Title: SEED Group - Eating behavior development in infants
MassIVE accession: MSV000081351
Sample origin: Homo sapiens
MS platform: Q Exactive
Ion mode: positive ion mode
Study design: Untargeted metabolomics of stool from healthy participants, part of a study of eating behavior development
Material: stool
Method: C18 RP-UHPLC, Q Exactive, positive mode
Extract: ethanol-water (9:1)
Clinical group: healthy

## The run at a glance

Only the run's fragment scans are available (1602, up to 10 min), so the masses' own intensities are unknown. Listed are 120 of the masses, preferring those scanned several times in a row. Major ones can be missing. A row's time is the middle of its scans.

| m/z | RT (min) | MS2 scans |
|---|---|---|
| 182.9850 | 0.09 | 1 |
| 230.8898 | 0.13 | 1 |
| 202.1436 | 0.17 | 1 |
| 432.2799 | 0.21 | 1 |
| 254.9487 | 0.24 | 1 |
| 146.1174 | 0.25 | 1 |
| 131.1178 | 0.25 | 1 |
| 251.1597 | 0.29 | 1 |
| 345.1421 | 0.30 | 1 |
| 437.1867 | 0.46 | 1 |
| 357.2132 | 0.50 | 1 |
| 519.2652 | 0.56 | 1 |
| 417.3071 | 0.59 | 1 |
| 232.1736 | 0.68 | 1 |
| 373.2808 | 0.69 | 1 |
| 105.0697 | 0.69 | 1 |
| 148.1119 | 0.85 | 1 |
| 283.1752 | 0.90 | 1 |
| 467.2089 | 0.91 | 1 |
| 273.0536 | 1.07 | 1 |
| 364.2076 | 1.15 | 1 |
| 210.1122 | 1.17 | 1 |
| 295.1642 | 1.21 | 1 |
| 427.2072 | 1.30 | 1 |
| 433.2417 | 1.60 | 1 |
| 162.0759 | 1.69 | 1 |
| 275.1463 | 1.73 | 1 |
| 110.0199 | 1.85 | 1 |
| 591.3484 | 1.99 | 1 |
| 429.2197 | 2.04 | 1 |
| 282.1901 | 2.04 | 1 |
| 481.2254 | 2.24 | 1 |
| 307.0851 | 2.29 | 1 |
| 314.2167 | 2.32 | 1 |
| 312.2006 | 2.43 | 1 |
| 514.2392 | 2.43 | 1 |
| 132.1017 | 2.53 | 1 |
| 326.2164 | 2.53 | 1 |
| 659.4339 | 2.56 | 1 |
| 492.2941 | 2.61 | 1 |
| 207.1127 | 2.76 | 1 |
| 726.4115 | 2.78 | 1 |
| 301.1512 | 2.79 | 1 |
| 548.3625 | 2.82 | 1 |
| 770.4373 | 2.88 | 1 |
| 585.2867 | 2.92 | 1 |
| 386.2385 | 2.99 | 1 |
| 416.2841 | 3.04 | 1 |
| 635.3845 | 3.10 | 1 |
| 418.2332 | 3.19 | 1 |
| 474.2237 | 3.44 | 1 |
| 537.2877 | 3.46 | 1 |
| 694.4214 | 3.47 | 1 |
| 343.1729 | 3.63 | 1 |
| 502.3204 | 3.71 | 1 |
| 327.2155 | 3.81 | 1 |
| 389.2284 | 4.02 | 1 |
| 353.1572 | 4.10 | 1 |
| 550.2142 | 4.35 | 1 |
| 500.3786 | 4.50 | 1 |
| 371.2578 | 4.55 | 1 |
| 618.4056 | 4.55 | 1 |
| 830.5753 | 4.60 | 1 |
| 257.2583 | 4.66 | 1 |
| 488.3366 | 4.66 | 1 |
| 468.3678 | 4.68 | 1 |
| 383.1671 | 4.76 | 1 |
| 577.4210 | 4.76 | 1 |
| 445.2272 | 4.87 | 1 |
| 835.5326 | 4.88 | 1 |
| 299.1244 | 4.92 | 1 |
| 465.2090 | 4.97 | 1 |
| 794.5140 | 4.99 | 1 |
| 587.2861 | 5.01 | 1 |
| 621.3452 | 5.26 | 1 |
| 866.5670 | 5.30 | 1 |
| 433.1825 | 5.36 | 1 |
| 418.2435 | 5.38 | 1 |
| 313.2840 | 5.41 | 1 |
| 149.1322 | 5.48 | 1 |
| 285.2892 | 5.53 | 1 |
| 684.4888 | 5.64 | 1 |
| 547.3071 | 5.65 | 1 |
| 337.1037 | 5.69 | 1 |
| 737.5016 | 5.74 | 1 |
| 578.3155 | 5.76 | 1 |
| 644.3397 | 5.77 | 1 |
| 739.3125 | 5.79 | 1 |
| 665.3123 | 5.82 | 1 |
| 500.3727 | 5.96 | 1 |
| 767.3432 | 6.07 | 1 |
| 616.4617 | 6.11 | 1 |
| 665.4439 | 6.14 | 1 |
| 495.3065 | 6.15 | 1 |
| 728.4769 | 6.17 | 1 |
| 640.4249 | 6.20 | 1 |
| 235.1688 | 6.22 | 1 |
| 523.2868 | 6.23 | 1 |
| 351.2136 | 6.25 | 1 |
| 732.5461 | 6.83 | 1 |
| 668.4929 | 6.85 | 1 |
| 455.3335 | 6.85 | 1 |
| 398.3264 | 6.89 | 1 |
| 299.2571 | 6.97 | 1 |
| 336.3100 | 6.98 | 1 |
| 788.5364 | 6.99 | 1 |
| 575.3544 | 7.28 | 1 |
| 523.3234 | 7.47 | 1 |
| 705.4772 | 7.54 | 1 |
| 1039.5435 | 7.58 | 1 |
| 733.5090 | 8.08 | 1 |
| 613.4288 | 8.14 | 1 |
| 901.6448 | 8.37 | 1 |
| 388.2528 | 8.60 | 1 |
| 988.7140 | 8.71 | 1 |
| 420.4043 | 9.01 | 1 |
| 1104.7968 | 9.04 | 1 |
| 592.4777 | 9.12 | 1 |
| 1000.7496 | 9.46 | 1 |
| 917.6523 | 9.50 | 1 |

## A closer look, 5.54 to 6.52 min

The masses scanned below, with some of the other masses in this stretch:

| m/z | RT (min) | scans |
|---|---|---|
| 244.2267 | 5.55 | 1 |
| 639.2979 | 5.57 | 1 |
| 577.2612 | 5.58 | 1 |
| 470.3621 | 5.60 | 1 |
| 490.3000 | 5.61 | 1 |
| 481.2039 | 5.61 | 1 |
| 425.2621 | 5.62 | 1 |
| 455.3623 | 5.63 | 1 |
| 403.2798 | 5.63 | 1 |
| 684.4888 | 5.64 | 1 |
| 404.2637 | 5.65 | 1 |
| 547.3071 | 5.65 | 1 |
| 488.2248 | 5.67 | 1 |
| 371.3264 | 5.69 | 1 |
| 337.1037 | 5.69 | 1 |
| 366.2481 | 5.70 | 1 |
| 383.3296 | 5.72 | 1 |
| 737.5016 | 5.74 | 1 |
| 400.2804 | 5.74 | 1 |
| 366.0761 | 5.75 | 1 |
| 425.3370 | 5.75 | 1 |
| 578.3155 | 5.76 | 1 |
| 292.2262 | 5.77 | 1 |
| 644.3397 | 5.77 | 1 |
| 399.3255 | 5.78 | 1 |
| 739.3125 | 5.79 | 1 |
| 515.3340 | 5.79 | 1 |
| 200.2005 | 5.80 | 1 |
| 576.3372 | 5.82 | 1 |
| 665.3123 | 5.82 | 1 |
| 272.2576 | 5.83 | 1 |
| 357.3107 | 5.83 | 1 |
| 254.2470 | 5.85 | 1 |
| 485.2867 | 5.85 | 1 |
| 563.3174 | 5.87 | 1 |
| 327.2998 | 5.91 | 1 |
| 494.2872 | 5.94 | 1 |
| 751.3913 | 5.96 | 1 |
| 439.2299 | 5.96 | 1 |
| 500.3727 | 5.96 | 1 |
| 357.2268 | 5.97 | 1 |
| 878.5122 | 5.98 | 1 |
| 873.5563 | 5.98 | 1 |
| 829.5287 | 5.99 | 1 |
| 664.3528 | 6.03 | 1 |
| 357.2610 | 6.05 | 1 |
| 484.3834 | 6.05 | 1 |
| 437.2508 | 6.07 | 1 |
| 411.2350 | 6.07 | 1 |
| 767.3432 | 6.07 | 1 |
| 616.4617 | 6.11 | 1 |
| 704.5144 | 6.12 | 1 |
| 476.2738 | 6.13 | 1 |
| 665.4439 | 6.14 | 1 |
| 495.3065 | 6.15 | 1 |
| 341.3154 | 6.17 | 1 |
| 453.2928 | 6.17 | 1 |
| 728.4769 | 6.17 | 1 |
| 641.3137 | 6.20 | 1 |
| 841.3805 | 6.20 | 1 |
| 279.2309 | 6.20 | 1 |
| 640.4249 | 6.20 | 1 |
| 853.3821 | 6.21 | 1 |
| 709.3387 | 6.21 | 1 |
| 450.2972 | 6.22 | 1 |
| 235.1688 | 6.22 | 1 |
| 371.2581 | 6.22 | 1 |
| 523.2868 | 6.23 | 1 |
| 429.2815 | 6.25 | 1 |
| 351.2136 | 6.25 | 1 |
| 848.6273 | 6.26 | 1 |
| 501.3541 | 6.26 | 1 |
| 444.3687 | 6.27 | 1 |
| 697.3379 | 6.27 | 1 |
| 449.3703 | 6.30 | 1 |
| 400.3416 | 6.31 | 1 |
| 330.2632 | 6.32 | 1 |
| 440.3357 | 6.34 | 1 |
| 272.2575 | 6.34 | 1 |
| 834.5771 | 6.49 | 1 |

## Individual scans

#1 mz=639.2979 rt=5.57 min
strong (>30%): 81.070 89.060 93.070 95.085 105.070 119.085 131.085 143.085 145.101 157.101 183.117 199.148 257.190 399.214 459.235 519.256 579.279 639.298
C30H48NaO13+; most likely C30H48O13 as [M+Na]+. No structure assigned. Another ion of the same compound would help confirm this.
Peak formulas, by exact mass:
- 639.298: C30H48NaO13+ (precursor)
- 519.256: C26H40NaO9+
- 459.235: C24H36NaO7+
- 399.214: C22H32NaO5+
- 257.190: C18H25O+
- 199.148: C15H19+
- 183.117: C14H15+
- 157.101: C12H13+
- 145.101: C11H13+
- 143.085: C11H11+
- 131.085: C10H11+
- 119.085: C9H11+
- 105.070: C8H9+
- 95.085: C7H11+
- 93.070: C7H9+
- 89.060: C4H9O2+
- 81.070: C6H9+

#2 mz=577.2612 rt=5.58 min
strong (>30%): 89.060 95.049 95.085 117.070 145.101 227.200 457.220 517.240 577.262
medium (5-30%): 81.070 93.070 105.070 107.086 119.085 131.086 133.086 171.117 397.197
C28H42NaO11+; most likely C28H42O11 as [M+Na]+. No structure assigned.
Peak formulas, by exact mass:
- 577.262: C28H42NaO11+ (precursor)
- 517.240: C26H38NaO9+ loss of C2H4O2
- 457.220: C24H34NaO7+
- 397.197: C22H30NaO5+
- 227.200: C14H27O2+
- 171.117: C13H15+
- 145.101: C11H13+
- 131.086: C10H11+
- 119.085: C9H11+
- 117.070: C9H9+
- 107.086: C8H11+
- 105.070: C8H9+
- 95.085: C7H11+
- 95.049: C6H7O+
- 93.070: C7H9+
- 89.060: C4H9O2+
- 81.070: C6H9+

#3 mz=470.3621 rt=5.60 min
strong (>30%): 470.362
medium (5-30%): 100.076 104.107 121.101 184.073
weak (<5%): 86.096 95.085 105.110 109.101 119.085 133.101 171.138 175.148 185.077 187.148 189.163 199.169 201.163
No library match. No formula scored well. Small ions: 171.138 C10H19O2+, 121.101 C9H13+, 119.085 C9H11+, 109.101 C8H13+, 104.107 C5H14NO+, 100.076 C5H10NO+, 95.085 C7H11+, 86.096 C5H12N+.

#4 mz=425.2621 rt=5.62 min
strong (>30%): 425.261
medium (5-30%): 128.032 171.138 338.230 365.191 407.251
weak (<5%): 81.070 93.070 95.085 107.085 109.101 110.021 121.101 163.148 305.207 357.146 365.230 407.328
C20H38N2NaO6+; most likely C20H38N2O6 as [M+Na]+. No structure assigned. Another ion of the same compound would help confirm this.
Peak formulas, by exact mass:
- 425.261: C20H38N2NaO6+ (precursor)
- 407.251: C20H36N2NaO5+ loss of H2O
- 365.230: C19H34NaO5+ loss of CH4N2O
- 338.230: C17H33NNaO4+ loss of C3H5NO2
- 171.138: C10H19O2+
- 163.148: C12H19+
- 128.032: C3H7NNaO3+
- 121.101: C9H13+
- 110.021: C3H5NNaO2+
- 109.101: C8H13+
- 107.085: C8H11+
- 95.085: C7H11+
- 93.070: C7H9+
- 81.070: C6H9+

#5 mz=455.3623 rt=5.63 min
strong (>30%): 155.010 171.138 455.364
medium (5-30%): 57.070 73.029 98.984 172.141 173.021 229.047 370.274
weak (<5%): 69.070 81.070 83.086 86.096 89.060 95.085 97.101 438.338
Best ion formula, uncertain: C29H47N2O2+. Another ion of the same compound would help confirm this.
Peak formulas, by exact mass:
- 455.364: C29H47N2O2+ (precursor)
- 370.274: C24H36NO2+ loss of C5H11N
- 171.138: C10H19O2+
- 86.096: C5H12N+
- 73.029: C3H5O2+
- 69.070: C5H9+
- 57.070: C4H9+

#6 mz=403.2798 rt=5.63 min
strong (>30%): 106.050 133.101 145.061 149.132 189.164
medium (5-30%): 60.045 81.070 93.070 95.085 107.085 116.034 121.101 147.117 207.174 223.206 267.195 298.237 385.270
Comes out with scan 4, and together they fit one molecule, C20H38N2O6, as [M+Na]+ there and [M+H]+ here. The ion is then C20H39N2O6+.
Ranked candidates for C20H38N2O6 [M+H]+:
- 0.11 CC(C)CCCCCCCCCC(O)CC(=O)NCC(=O)NC(CO)C(=O)O (in silico)
- 0.05 CCCCCCCCCCCCC(O)CC(=O)NCC(=O)NC(CO)C(=O)O (in silico)
- 0.84 something else
Peak formulas, by exact mass:
- 385.270: C20H37N2O5+ loss of H2O
- 298.237: C17H32NO3+
- 267.195: C16H27O3+
- 223.206: C15H27O+
- 207.174: C14H23O+
- 189.164: C14H21+
- 149.132: C11H17+
- 147.117: C11H15+
- 145.061: C5H9N2O3+
- 121.101: C9H13+
- 116.034: C4H6NO3+
- 107.085: C8H11+
- 106.050: C3H8NO3+
- 95.085: C7H11+
- 93.070: C7H9+
- 81.070: C6H9+
- 60.045: C2H6NO+

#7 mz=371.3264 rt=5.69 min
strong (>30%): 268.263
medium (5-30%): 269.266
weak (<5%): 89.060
Ion formula C21H43N2O3+; adduct and structure open.
Peak formulas, by exact mass:
- 268.263: C17H34NO+

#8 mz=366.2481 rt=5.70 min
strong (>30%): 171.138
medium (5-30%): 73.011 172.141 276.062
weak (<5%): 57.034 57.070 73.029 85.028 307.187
Ion formula C17H36NO7+; adduct and structure open. Another ion of the same compound would help confirm this.
Peak formulas, by exact mass:
- 171.138: C10H19O2+
- 85.028: C4H5O2+

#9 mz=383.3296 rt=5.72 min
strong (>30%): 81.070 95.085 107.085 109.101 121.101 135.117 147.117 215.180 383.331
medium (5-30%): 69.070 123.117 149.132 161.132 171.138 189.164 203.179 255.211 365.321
Neutral formula C27H44O2 ([M+H-H2O]+); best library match 24-oxocholesterol (LMST01010133), SMILES CC(C)C(=O)CCC(C)C1CCC2C3CC=C4CC(O)CCC4(C)C3CCC12C.
Peak formulas, by exact mass:
- 383.331: C27H43O+ (precursor)
- 365.321: C27H41+ loss of H2O
- 255.211: C19H27+
- 215.180: C16H23+
- 203.179: C15H23+
- 189.164: C14H21+
- 161.132: C12H17+
- 149.132: C11H17+
- 147.117: C11H15+
- 135.117: C10H15+
- 123.117: C9H15+
- 121.101: C9H13+
- 109.101: C8H13+
- 107.085: C8H11+
- 95.085: C7H11+
- 81.070: C6H9+
- 69.070: C5H9+

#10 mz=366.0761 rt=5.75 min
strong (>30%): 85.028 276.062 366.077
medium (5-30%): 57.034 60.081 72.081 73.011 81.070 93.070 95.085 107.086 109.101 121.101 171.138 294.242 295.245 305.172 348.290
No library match. No formula scored well. Small ions: 121.101 C9H13+, 109.101 C8H13+, 107.086 C8H11+, 95.085 C7H11+, 93.070 C7H9+, 85.028 C4H5O2+, 81.070 C6H9+, 72.081 C4H10N+, 60.081 C3H10N+, 57.034 C3H5O+.

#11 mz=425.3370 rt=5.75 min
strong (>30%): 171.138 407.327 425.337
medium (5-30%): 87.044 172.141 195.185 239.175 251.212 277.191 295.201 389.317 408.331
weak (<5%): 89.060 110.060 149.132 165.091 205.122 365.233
C24H45N2O4+; most likely C24H44N2O4 as [M+H]+. No structure assigned.
Peak formulas, by exact mass:
- 425.337: C24H45N2O4+ (precursor)
- 407.327: C24H43N2O3+ loss of H2O
- 389.317: C24H41N2O2+ loss of 2 H2O
- 295.201: C16H27N2O3+
- 251.212: C15H27N2O+
- 239.175: C13H23N2O2+
- 205.122: C13H17O2+
- 195.185: C12H23N2+
- 171.138: C10H19O2+
- 165.091: C10H13O2+
- 149.132: C11H17+
- 110.060: C6H8NO+
- 87.044: C4H7O2+

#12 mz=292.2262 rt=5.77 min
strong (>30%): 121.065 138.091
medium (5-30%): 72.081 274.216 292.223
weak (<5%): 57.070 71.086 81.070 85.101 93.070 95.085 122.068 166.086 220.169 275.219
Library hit: N-[2-(4-hydroxyphenyl)ethyl]decanamide; C18H29NO2; [M+H]+; CCCCCCCCCC(=O)NCCc1ccc(O)cc1.
Peak formulas, by exact mass:
- 138.091: C8H12NO+ (*NCCc1ccc(O)cc1)
- 121.065: C8H9O+ (*CCc1ccc(O)cc1)
- 95.085: C7H11+
- 93.070: C7H9+
- 85.101: C6H13+ (*CCCCCC)
- 81.070: C6H9+
- 71.086: C5H11+ (*CCCCC)
- 57.070: C4H9+ (*CCCC)

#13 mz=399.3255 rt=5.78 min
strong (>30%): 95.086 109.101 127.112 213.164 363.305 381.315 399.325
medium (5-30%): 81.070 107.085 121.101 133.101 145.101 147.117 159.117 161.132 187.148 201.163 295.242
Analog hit: 24-oxocholesterol (LMST01010133) | CC(C)C(=O)CCC(C)C1CCC2C3CC=C4CC(O)CCC4(C)C3CCC12C | [M+H-H2O]+ | delta +15.9949 | +O. That gives C27H43O2+. Likely change: an extra oxygen (hydroxylated or oxidized form). Treat the relationship as a lead only.
Peak formulas, by exact mass:
- 399.325: C27H43O2+ (precursor)
- 381.315: C27H41O+ loss of H2O
- 213.164: C16H21+
- 201.163: C15H21+
- 187.148: C14H19+
- 161.132: C12H17+
- 159.117: C12H15+
- 147.117: C11H15+
- 145.101: C11H13+
- 127.112: C8H15O+
- 121.101: C9H13+
- 109.101: C8H13+
- 107.085: C8H11+
- 95.086: C7H11+
- 81.070: C6H9+

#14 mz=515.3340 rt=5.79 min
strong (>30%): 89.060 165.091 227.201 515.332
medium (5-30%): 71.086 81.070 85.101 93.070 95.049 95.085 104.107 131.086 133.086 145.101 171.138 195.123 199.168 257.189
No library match. No formula scored well. Small ions: 171.138 C10H19O2+, 145.101 C11H13+, 131.086 C10H11+, 104.107 C5H14NO+, 95.085 C7H11+, 95.049 C6H7O+, 93.070 C7H9+, 89.060 C4H9O2+, 85.101 C6H13+, 81.070 C6H9+, 71.086 C5H11+.

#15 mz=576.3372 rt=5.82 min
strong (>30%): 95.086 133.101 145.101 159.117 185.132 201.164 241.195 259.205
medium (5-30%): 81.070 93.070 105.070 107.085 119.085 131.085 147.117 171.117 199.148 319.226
C28H50NO11+; most likely C28H46O11 as [M+NH4]+. No structure assigned.
Peak formulas, by exact mass:
- 319.226: C20H31O3+
- 259.205: C18H27O+
- 241.195: C18H25+
- 201.164: C15H21+
- 199.148: C15H19+
- 185.132: C14H17+
- 171.117: C13H15+
- 159.117: C12H15+
- 147.117: C11H15+
- 145.101: C11H13+
- 131.085: C10H11+
- 119.085: C9H11+
- 107.085: C8H11+
- 105.070: C8H9+
- 95.086: C7H11+
- 93.070: C7H9+
- 81.070: C6H9+

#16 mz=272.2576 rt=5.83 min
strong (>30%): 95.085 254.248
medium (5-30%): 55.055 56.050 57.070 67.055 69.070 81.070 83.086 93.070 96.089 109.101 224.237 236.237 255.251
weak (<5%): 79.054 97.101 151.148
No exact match. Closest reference: SPB 17:1;O2 ([M+H]+ 286.2741), shifted by -14.0157 (-CH2). Ion C16H34NO2+, neutral C16H33NO2. Probably one CH2 fewer (demethylated form or lower homolog); the site is not known. Treat the relationship as a lead only.
Peak formulas, by exact mass:
- 254.248: C16H32NO+ loss of H2O
- 236.237: C16H30N+ loss of 2 H2O
- 224.237: C15H30N+ loss of CH4O2
- 109.101: C8H13+
- 97.101: C7H13+
- 95.085: C7H11+
- 93.070: C7H9+
- 83.086: C6H11+
- 81.070: C6H9+
- 79.054: C6H7+
- 69.070: C5H9+
- 67.055: C5H7+
- 57.070: C4H9+
- 56.050: C3H6N+
- 55.055: C4H7+

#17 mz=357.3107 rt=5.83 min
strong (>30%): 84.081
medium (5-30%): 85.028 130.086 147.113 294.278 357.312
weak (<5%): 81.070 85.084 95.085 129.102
C20H41N2O3+; most likely C20H40N2O3 as [M+H]+. No structure assigned.
Ranked candidates for C20H40N2O3 [M+H]+:
- 0.21 N6-myristoyl lysine, CCCCCCCCCCCCCC(=O)NCCCCC(N)C(=O)O
- 0.05 Lys-C14:0, CCCCCCCCCCCCCC(=O)NC(CCCCN)C(=O)O
- 0.74 something else
Peak formulas, by exact mass:
- 357.312: C20H41N2O3+ (precursor)
- 294.278: C19H36NO+ loss of CH5NO2
- 147.113: C6H15N2O2+
- 130.086: C6H12NO2+
- 85.028: C4H5O2+
- 84.081: C5H10N+

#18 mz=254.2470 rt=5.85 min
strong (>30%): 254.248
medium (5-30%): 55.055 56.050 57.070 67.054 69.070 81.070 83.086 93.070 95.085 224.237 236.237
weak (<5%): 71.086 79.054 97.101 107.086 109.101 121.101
Appears at about the same time as scan 16, and together they fit one molecule, C16H33NO2, as [M+H]+ there and [M+H-H2O]+ here. That would make the ion C16H32NO+.
Peak formulas, by exact mass:
- 254.248: C16H32NO+ (precursor)
- 236.237: C16H30N+ loss of H2O
- 224.237: C15H30N+ loss of CH2O
- 121.101: C9H13+
- 109.101: C8H13+
- 107.086: C8H11+
- 97.101: C7H13+
- 95.085: C7H11+
- 93.070: C7H9+
- 83.086: C6H11+
- 81.070: C6H9+
- 79.054: C6H7+
- 71.086: C5H11+
- 69.070: C5H9+
- 67.054: C5H7+
- 57.070: C4H9+
- 56.050: C3H6N+
- 55.055: C4H7+

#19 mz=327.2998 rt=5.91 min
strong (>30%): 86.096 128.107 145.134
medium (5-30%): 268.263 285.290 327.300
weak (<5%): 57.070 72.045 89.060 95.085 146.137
C19H39N2O2+; most likely C19H38N2O2 as [M+H]+. No structure assigned. Class: Carboximidic acids and derivatives.
Ranked candidates for C19H38N2O2 [M+H]+:
- 0.21 CCCCCCCCCCCC(=O)NCCCCCNC(C)=O (in silico)
- 0.79 something else
Peak formulas, by exact mass:
- 327.300: C19H39N2O2+ (precursor)
- 285.290: C17H37N2O+ loss of C2H2O
- 268.263: C17H34NO+ loss of C2H5NO
- 145.134: C7H17N2O+
- 128.107: C7H14NO+
- 86.096: C5H12N+
- 72.045: C3H6NO+

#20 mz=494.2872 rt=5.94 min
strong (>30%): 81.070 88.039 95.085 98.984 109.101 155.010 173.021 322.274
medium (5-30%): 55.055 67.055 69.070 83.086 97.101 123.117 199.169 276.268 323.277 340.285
A weak lead: LPS O-17:2, C23H44NO8P, [M+H]+.
Peak formulas, by exact mass:
- 340.285: C20H38NO3+
- 322.274: C20H36NO2+
- 276.268: C19H34N+
- 199.169: C12H23O2+
- 173.021: C3H10O6P+
- 155.010: C3H8O5P+
- 123.117: C9H15+
- 109.101: C8H13+
- 98.984: H4O4P+
- 97.101: C7H13+
- 95.085: C7H11+
- 88.039: C3H6NO2+
- 83.086: C6H11+
- 81.070: C6H9+
- 69.070: C5H9+
- 67.055: C5H7+
- 55.055: C4H7+

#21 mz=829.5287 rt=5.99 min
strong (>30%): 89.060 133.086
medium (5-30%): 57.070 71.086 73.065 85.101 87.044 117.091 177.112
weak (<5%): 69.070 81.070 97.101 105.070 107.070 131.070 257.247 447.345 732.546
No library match. No formula scored well. Small ions: 117.091 C6H13O2+, 89.060 C4H9O2+, 87.044 C4H7O2+, 85.101 C6H13+, 73.065 C4H9O+, 71.086 C5H11+, 57.070 C4H9+.

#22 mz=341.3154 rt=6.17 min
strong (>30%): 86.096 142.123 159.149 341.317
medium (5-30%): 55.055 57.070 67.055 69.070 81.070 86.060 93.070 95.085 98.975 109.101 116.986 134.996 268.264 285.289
C20H41N2O2+; most likely C20H40N2O2 as [M+H]+. No structure assigned.
Ranked candidates for C20H40N2O2 [M+H]+:
- 0.13 CCCCCCCCCCCC(=O)NCCCCCNC(=O)CC (in silico)
- 0.87 something else
Peak formulas, by exact mass:
- 341.317: C20H41N2O2+ (precursor)
- 285.289: C17H37N2O+ loss of C3H4O
- 268.264: C17H34NO+ loss of C3H7NO
- 159.149: C8H19N2O+
- 142.123: C8H16NO+
- 109.101: C8H13+
- 95.085: C7H11+
- 93.070: C7H9+
- 86.096: C5H12N+
- 86.060: C4H8NO+
- 81.070: C6H9+
- 69.070: C5H9+
- 67.055: C5H7+
- 57.070: C4H9+
- 55.055: C4H7+

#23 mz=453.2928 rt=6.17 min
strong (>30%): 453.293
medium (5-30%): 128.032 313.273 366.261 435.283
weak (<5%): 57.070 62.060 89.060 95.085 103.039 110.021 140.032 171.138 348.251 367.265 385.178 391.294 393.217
C22H42N2NaO6+; most likely C22H42N2O6 as [M+Na]+. No structure assigned.
Ranked candidates for C22H42N2O6 [M+Na]+:
- 0.10 N-3-hydroxy-13-methyl-hexadecanoyl glycyl-serine, CC(C)CCCCCCCCCCCC(O)CC(=O)NCC(=O)NC(CO)C(=O)O
- 0.90 something else
Peak formulas, by exact mass:
- 453.293: C22H42N2NaO6+ (precursor)
- 435.283: C22H40N2NaO5+ loss of H2O
- 391.294: C21H40N2NaO3+ loss of CH2O3
- 366.261: C19H37NNaO4+ loss of C3H5NO2
- 348.251: C19H35NNaO3+
- 313.273: C19H37O3+
- 171.138: C10H19O2+
- 140.032: C4H7NNaO3+
- 128.032: C3H7NNaO3+
- 110.021: C3H5NNaO2+
- 103.039: C4H7O3+
- 95.085: C7H11+
- 62.060: C2H8NO+
- 57.070: C4H9+

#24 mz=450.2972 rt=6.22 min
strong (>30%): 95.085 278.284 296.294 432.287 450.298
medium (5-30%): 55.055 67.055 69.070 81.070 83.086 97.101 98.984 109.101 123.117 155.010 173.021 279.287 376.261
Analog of LPE O-18:2; mass difference -14.0157, -CH2. Ion C22H45NO6P+, neutral C22H44NO6P. Reads as one CH2 fewer (demethylated form or lower homolog). Treat the relationship as a lead only.
Peak formulas, by exact mass:
- 450.298: C22H45NO6P+ (precursor)
- 376.261: C19H39NO4P+ loss of C3H6O2
- 296.294: C19H38NO+
- 278.284: C19H36N+
- 173.021: C3H10O6P+
- 155.010: C3H8O5P+
- 123.117: C9H15+
- 109.101: C8H13+
- 98.984: H4O4P+
- 97.101: C7H13+
- 95.085: C7H11+
- 83.086: C6H11+
- 81.070: C6H9+
- 69.070: C5H9+
- 67.055: C5H7+

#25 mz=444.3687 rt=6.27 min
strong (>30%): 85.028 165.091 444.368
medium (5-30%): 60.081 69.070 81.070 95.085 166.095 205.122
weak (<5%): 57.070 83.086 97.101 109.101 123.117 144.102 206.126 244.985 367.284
Lipid: CAR 18:0;O (C25H49NO5, [M+H]+).
Peak formulas, by exact mass:
- 444.368: C25H50NO5+ (precursor)
- 205.122: C13H17O2+
- 165.091: C10H13O2+
- 109.101: C8H13+
- 95.085: C7H11+
- 85.028: C4H5O2+
- 81.070: C6H9+
- 69.070: C5H9+
- 60.081: C3H10N+

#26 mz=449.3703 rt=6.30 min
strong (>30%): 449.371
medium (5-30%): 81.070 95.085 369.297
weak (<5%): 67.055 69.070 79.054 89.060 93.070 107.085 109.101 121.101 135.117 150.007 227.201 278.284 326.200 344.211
C25H50N2NaO3+; most likely C25H50N2O3 as [M+Na]+. No structure assigned. Another ion of the same compound would help confirm this.
Peak formulas, by exact mass:
- 449.371: C25H50N2NaO3+ (precursor)
- 278.284: C19H36N+
- 227.201: C14H27O2+
- 135.117: C10H15+
- 121.101: C9H13+
- 109.101: C8H13+
- 107.085: C8H11+
- 95.085: C7H11+
- 93.070: C7H9+
- 81.070: C6H9+
- 79.054: C6H7+
- 69.070: C5H9+
- 67.055: C5H7+

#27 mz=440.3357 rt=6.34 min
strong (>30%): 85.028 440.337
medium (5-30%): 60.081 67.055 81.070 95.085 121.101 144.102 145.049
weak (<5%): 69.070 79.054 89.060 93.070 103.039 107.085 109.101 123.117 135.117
Lipid: CAR 18:2;O (C25H45NO5, [M+H]+).
Peak formulas, by exact mass:
- 440.337: C25H46NO5+ (precursor)
- 145.049: C6H9O4+
- 144.102: C7H14NO2+
- 135.117: C10H15+
- 121.101: C9H13+
- 109.101: C8H13+
- 107.085: C8H11+
- 95.085: C7H11+
- 93.070: C7H9+
- 85.028: C4H5O2+
- 81.070: C6H9+
- 69.070: C5H9+
- 67.055: C5H7+
- 60.081: C3H10N+

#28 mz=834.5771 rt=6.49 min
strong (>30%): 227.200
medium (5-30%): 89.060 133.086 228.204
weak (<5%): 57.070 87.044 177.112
[M+NH4]+ of C40H80O16; probably CCCCCCCCCCCC(=O)OCCOCCOCCOCCOCCOCCOCCOCCOCCOCCOCCOCCOCCOCCO or a near isomer.
Peak formulas, by exact mass:
- 227.200: C14H27O2+
- 89.060: C4H9O2+

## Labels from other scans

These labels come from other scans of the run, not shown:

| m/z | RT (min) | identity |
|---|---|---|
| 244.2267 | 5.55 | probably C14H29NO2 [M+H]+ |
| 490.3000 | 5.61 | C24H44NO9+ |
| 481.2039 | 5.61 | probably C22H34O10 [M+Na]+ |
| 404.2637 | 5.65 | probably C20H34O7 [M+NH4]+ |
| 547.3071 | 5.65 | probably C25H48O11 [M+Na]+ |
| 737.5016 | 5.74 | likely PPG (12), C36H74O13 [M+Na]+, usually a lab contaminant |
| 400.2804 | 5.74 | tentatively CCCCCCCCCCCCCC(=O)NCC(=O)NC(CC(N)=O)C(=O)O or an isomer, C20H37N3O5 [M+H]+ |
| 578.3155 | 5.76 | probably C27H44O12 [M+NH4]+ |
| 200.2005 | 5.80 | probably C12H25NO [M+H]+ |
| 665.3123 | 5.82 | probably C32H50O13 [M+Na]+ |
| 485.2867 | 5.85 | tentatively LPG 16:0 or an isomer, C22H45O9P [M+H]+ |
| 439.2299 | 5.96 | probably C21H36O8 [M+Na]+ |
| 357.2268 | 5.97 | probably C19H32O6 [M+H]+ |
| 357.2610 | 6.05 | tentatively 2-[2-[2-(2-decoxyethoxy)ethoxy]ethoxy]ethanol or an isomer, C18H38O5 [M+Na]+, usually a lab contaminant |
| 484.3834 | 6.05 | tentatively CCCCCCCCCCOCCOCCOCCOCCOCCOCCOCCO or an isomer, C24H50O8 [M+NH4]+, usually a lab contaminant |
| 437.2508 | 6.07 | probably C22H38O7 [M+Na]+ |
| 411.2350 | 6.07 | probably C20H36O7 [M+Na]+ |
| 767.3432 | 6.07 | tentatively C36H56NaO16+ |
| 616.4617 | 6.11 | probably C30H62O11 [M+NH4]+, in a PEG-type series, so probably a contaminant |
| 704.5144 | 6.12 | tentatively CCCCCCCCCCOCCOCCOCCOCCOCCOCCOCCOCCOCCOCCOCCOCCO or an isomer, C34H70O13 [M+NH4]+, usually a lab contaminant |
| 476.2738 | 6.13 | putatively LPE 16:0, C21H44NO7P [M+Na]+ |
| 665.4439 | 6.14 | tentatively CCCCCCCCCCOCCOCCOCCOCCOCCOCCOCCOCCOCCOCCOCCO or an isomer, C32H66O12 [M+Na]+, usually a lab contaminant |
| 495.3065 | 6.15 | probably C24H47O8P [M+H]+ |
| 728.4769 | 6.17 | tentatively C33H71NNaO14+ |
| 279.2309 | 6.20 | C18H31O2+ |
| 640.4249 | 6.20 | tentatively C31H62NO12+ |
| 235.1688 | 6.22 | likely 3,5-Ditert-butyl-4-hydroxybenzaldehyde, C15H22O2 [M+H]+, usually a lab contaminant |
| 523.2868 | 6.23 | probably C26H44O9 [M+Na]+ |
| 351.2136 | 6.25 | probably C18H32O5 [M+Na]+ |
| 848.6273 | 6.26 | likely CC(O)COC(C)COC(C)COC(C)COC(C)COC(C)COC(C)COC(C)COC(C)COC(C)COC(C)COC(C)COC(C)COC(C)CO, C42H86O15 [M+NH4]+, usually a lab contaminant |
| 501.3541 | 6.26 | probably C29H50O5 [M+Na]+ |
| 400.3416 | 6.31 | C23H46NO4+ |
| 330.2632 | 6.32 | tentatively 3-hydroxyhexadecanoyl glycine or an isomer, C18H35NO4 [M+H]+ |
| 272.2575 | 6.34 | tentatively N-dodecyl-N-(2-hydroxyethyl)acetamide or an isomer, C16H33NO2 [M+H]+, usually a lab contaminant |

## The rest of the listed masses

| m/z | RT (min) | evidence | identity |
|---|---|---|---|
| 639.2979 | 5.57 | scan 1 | probably C30H48O13 [M+Na]+ |
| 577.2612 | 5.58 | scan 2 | probably C28H42O11 [M+Na]+ |
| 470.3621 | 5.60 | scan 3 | not assigned |
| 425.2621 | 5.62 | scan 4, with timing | probably [M+Na]+ of the molecule that gives 403.2798 (C20H38N2O6) |
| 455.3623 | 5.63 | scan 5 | tentatively C29H47N2O2+ |
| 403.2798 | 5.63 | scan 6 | probably C20H38N2O6 [M+H]+ |
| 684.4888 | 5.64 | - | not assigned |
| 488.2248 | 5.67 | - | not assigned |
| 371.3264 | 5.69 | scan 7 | C21H43N2O3+ |
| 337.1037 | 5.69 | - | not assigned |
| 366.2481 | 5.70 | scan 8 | probably C17H36NO7+ |
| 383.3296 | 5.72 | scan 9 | putatively 24-oxocholesterol (LMST01010133), C27H44O2 [M+H-H2O]+ |
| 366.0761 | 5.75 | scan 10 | not assigned |
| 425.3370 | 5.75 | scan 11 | probably C24H44N2O4 [M+H]+ |
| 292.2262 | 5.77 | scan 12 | putatively N-[2-(4-hydroxyphenyl)ethyl]decanamide, C18H29NO2 [M+H]+ |
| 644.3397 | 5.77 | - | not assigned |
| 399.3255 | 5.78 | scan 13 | C27H43O2+ |
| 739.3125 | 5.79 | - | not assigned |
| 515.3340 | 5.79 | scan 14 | not assigned |
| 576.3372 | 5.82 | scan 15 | probably C28H46O11 [M+NH4]+ |
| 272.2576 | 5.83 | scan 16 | probably C16H33NO2 [M+H]+ |
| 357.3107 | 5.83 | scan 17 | probably C20H40N2O3 [M+H]+ |
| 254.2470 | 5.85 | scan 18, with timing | probably [M+H-H2O]+ of the molecule that gives 272.2576 (C16H33NO2) |
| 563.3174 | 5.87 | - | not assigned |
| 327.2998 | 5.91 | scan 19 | probably C19H38N2O2 [M+H]+ |
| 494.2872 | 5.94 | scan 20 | tentatively LPS O-17:2, C23H44NO8P [M+H]+ |
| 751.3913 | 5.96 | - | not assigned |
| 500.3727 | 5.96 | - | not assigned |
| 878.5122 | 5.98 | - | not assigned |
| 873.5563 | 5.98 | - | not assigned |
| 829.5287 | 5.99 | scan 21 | not assigned |
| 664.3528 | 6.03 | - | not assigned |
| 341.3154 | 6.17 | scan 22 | probably C20H40N2O2 [M+H]+ |
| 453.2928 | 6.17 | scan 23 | probably C22H42N2O6 [M+Na]+ |
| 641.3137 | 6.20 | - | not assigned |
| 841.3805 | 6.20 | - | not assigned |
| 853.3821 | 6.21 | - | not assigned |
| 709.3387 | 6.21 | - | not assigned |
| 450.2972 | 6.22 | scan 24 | C22H45NO6P+ |
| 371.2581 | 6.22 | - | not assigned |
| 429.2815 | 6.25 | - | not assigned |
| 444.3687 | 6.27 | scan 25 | CAR 18:0;O, C25H49NO5 [M+H]+ |
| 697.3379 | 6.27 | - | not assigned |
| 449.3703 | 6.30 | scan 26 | probably C25H50N2O3 [M+Na]+ |
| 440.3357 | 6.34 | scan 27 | CAR 18:2;O, C25H45NO5 [M+H]+ |
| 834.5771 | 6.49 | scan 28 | likely CCCCCCCCCCCC(=O)OCCOCCOCCOCCOCCOCCOCCOCCOCCOCCOCCOCCOCCOCCO or an isomer, C40H80O16 [M+NH4]+, usually a lab contaminant |

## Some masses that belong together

- At 5.63 min, 2 masses probably come from one molecule, C20H38N2O6: 403.2798 [M+H]+ and 425.2621 [M+Na]+.
- At 5.83 min, 2 masses probably come from one molecule, C16H33NO2: 272.2576 [M+H]+ and 254.2470 [M+H-H2O]+.